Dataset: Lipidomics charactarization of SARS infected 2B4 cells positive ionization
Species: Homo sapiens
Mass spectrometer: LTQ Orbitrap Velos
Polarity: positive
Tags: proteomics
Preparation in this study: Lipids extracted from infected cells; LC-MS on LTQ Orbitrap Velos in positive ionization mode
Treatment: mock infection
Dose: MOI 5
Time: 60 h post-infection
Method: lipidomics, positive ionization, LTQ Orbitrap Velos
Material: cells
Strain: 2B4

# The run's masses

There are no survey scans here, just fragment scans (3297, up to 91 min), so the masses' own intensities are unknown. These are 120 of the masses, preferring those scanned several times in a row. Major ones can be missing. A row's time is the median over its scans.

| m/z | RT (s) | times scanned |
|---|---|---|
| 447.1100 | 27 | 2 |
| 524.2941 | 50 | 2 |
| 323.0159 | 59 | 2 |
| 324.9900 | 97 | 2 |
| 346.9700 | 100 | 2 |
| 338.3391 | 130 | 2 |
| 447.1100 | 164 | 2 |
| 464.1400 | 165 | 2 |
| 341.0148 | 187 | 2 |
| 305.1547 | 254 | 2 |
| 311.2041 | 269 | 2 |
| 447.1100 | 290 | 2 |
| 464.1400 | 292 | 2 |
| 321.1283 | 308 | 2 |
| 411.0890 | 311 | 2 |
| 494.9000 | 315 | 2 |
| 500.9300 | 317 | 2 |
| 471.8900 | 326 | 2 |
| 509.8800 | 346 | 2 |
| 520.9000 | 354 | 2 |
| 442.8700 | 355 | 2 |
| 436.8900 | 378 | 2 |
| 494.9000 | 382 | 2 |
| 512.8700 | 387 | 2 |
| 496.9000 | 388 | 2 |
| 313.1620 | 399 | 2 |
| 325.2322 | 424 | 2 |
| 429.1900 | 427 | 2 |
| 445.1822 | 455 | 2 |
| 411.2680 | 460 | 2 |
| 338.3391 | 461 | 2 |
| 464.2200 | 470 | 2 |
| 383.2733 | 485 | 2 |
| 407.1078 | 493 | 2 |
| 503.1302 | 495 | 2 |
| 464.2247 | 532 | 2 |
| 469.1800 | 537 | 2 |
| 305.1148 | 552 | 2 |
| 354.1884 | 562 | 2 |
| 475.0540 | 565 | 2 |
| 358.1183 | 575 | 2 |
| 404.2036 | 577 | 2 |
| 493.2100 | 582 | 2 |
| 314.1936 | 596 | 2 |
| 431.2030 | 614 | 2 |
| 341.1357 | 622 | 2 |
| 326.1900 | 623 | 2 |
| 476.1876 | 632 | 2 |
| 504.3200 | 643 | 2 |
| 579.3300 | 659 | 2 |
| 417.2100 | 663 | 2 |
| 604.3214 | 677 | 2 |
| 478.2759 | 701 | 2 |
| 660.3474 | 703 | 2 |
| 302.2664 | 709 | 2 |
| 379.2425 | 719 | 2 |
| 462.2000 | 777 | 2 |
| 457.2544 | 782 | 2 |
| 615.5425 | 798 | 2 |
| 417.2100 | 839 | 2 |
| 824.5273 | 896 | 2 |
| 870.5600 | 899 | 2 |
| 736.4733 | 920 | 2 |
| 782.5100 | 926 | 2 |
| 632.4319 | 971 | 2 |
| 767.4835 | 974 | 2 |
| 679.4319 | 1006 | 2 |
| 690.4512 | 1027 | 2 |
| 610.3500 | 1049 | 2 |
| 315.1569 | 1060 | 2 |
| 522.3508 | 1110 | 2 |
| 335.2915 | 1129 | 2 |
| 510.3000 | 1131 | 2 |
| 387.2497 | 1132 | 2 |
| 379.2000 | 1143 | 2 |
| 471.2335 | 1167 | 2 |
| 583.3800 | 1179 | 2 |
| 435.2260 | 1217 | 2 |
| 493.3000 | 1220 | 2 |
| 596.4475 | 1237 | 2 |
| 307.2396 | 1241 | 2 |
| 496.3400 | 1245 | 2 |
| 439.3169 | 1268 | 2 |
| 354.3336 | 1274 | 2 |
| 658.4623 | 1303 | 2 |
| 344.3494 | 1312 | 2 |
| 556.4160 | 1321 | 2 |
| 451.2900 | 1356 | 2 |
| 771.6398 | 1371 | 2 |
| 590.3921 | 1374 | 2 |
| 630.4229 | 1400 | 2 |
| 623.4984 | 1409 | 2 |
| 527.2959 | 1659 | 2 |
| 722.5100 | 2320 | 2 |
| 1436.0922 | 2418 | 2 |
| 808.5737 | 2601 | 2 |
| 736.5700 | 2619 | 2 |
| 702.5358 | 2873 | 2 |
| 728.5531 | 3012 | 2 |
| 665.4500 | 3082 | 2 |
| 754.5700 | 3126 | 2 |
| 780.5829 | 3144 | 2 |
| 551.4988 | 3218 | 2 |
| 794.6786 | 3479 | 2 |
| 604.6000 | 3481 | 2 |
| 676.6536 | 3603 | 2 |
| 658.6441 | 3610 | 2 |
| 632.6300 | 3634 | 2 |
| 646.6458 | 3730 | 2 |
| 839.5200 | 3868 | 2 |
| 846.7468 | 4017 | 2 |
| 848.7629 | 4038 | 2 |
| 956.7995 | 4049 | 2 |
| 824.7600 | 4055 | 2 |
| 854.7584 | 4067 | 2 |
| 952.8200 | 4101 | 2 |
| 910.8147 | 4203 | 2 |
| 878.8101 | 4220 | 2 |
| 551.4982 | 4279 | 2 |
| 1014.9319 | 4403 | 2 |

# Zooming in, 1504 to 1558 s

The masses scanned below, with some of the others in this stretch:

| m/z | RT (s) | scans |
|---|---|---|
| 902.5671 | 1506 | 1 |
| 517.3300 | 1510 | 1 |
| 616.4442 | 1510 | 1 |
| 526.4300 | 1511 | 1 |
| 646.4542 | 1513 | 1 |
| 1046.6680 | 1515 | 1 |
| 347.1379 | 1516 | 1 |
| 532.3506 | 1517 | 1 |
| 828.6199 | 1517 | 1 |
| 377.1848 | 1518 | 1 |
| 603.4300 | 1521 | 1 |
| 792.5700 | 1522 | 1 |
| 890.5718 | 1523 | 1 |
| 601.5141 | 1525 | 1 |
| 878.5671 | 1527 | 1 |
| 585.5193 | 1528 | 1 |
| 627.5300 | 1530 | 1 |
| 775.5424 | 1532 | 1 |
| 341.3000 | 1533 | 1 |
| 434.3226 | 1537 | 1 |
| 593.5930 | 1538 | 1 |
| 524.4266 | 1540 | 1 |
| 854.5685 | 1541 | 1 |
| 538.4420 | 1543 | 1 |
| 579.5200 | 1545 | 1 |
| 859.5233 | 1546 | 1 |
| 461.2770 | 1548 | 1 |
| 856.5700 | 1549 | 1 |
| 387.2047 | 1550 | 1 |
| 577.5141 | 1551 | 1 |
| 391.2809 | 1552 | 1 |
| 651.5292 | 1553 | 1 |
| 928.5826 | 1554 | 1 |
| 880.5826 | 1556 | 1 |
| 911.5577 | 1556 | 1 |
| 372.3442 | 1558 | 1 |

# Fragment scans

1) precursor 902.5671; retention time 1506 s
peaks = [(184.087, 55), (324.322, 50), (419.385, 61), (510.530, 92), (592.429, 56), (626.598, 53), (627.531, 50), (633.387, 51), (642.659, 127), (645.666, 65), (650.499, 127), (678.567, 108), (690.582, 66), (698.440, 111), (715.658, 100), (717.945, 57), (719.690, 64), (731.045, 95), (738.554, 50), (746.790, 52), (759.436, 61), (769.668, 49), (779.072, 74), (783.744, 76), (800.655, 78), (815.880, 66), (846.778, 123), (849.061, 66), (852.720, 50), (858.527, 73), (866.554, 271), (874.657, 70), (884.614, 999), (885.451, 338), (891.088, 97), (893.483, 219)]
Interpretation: Ion formula probably C47H85NO13P+. This ion alone may not settle the call. Much of the strong signal is not assigned to this ion.

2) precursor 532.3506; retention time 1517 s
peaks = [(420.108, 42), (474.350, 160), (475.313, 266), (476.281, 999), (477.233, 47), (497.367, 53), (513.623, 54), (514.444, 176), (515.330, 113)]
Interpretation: Ion formula probably C31H51NO4P+. This ion alone may not settle the call. Much of the strong signal is not assigned to this ion.

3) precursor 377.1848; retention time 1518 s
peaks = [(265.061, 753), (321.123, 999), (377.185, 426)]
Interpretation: Ion formula probably C21H30O4P+. (p = 0.65). Class: Organic phosphoric acids and derivatives.
Peaks: 265.061 C13H14O4P+ (C8H16 lost); 321.123 C17H22O4P+ (C4H8 lost); 377.185 precursor
Chance of each structure for C21H29O4P [M+H]+: bis(4-tert-butylphenyl) methyl phosphate, COP(=O)(Oc1ccc(C(C)(C)C)cc1)Oc1ccc(C(C)(C)C)cc1 (0.21); bis(2-tert-butylphenyl) methyl phosphate, COP(=O)(Oc1ccccc1C(C)(C)C)Oc1ccccc1C(C)(C)C (0.04); something else (0.75)

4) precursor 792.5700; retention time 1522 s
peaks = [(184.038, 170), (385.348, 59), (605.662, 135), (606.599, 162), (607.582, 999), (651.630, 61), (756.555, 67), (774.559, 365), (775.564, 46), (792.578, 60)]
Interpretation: Composition C42H83NO10P+; not identified further. This scan alone may not settle the call.

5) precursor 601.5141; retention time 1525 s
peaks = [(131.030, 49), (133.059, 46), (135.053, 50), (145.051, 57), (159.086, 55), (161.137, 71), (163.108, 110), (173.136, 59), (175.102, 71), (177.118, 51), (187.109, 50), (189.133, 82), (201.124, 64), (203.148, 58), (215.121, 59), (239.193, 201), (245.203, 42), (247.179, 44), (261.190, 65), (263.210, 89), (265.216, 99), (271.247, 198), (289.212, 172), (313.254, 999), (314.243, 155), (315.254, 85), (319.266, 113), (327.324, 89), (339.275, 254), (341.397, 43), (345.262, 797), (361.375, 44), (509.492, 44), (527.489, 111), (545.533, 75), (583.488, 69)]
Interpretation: Ion formula probably C39H69O4+.

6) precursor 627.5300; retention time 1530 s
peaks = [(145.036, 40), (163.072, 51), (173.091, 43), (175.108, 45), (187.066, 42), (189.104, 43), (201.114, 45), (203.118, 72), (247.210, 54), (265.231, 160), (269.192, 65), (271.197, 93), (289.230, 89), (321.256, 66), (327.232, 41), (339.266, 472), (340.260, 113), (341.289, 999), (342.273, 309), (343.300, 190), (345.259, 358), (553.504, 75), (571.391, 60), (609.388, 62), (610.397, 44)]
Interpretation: Composition C41H71O4+; not identified further. This scan alone may not settle the call.

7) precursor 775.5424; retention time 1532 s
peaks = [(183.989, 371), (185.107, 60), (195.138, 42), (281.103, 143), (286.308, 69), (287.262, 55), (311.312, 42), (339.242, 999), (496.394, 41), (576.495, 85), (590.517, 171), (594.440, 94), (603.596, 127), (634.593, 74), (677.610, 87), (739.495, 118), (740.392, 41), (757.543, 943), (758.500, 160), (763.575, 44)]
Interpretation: Ion formula probably C42H80O10P+. This scan alone may not settle the call.

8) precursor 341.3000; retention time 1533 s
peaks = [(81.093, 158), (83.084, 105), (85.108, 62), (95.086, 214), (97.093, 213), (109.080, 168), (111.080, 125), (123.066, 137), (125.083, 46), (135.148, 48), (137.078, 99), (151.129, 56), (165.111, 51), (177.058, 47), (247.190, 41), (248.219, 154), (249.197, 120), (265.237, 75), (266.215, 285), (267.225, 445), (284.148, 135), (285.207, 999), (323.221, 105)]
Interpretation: By mass alone: 123.066 C5H7N4+, 83.084 C6H11+. Formula: undetermined. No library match.

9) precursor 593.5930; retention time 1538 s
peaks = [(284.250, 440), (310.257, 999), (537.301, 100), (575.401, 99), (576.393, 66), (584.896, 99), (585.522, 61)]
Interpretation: Ion formula probably C38H77N2O2+. This scan alone may not settle the call. Much of the strong signal is not assigned to this ion.

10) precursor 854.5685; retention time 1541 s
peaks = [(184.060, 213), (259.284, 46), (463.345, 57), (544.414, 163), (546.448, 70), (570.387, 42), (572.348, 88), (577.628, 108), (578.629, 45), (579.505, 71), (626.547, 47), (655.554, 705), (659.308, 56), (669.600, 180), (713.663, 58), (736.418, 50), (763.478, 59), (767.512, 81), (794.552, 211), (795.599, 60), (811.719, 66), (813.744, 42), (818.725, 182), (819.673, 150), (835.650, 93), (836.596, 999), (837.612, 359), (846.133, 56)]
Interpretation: Ion formula probably C43H85NO13P+. This scan alone may not settle the call.

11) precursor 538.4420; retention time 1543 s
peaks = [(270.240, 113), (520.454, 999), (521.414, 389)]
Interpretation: Ion formula probably C32H60NO5+. This scan alone may not settle the call.

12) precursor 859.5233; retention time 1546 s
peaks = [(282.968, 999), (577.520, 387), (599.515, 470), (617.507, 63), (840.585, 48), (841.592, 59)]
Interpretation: C43H81NaO13P+; most likely C43H81O13P as [M+Na]+. No structure assigned. This scan alone may not settle the call. (p = 0.80).
Peaks: 617.507 C37H70NaO5+

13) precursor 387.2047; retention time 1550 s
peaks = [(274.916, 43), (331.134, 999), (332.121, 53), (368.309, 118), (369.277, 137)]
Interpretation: Ion formula probably C24H32ClO2+. This scan alone may not settle the call. Much of the strong signal is not assigned to this ion.

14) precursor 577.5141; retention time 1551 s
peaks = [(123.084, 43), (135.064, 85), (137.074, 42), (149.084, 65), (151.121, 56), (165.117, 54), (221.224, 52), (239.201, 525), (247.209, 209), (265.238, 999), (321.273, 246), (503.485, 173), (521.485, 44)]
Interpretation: Ion formula probably C37H69O4+. This scan alone may not settle the call.

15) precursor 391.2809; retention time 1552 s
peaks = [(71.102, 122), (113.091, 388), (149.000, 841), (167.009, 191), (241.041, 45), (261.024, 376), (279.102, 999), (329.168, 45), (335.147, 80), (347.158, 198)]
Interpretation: Ion formula probably C24H39O4+. Much of the strong signal is not assigned to this ion.

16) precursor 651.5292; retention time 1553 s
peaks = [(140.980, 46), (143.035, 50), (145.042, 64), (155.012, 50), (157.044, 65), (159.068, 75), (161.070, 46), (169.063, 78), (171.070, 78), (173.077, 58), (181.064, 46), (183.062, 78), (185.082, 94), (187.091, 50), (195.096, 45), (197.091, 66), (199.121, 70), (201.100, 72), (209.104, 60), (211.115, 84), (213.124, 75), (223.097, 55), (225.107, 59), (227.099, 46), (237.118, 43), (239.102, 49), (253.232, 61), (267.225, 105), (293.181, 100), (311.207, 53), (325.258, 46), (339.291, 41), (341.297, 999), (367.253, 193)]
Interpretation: Ion formula probably C43H71O4+. This scan alone may not settle the call. Much of the strong signal is not assigned to this ion.

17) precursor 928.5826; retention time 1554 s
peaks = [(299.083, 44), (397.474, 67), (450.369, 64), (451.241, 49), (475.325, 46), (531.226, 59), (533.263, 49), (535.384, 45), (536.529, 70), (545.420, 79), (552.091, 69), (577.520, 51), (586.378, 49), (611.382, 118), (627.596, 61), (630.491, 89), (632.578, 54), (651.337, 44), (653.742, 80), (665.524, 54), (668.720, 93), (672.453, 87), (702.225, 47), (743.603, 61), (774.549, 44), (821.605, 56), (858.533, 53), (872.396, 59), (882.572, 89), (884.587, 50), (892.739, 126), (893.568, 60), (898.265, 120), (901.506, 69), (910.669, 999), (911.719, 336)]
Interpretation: Ion formula probably C49H87NO13P+. This scan alone may not settle the call. Much of the strong signal is not assigned to this ion.

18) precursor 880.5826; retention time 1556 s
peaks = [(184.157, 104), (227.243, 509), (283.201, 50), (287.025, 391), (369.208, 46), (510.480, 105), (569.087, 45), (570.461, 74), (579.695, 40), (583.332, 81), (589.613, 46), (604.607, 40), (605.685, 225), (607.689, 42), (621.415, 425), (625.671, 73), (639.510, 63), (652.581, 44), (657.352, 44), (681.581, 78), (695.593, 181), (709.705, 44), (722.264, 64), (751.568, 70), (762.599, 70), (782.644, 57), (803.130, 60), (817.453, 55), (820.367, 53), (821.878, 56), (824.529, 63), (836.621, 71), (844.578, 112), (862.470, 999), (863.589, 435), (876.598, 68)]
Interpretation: Ion formula probably C45H87NO13P+. This scan alone may not settle the call.

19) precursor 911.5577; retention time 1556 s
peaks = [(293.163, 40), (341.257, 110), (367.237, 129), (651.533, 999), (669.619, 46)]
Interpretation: Ion formula probably C49H84O13P+.

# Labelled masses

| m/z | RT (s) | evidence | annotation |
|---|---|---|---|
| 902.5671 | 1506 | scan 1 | tentatively C47H85NO13P+ (the spectrum may be mixed) |
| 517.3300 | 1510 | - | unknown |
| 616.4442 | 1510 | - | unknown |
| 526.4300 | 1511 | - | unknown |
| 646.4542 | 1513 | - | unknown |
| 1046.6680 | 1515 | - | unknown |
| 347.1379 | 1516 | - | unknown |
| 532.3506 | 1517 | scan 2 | tentatively C31H51NO4P+ (the spectrum may be mixed) |
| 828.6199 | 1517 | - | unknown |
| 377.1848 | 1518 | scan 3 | tentatively C21H30O4P+ |
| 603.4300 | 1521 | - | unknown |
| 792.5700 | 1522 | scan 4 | probably C42H83NO10P+ |
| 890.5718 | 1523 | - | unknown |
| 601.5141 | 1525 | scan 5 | tentatively C39H69O4+ |
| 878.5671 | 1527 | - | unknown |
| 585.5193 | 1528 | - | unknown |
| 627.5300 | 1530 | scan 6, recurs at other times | probably C41H71O4+ (perhaps background, or a peak's tail) |
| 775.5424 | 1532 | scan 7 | tentatively C42H80O10P+ |
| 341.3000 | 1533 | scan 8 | unknown |
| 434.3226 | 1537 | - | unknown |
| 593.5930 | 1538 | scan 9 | tentatively C38H77N2O2+ (the spectrum may be mixed) |
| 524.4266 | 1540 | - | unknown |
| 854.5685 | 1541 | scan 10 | tentatively C43H85NO13P+ |
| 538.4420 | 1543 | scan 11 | tentatively C32H60NO5+ |
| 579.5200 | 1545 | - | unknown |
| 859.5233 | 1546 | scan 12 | probably C43H81O13P [M+Na]+ |
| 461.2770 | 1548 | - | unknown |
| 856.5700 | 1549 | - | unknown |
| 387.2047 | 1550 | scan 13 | tentatively C24H32ClO2+ (the spectrum may be mixed) |
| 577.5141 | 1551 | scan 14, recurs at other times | tentatively C37H69O4+ (perhaps background, or a peak's tail) |
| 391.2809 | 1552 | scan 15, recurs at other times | tentatively C24H39O4+ (the spectrum may be mixed) (perhaps background, or a peak's tail) |
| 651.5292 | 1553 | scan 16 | tentatively C43H71O4+ (the spectrum may be mixed) |
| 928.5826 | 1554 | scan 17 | tentatively C49H87NO13P+ (the spectrum may be mixed) |
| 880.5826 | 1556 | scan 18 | tentatively C45H87NO13P+ |
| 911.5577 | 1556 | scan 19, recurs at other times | tentatively C49H84O13P+ (perhaps background, or a peak's tail) |
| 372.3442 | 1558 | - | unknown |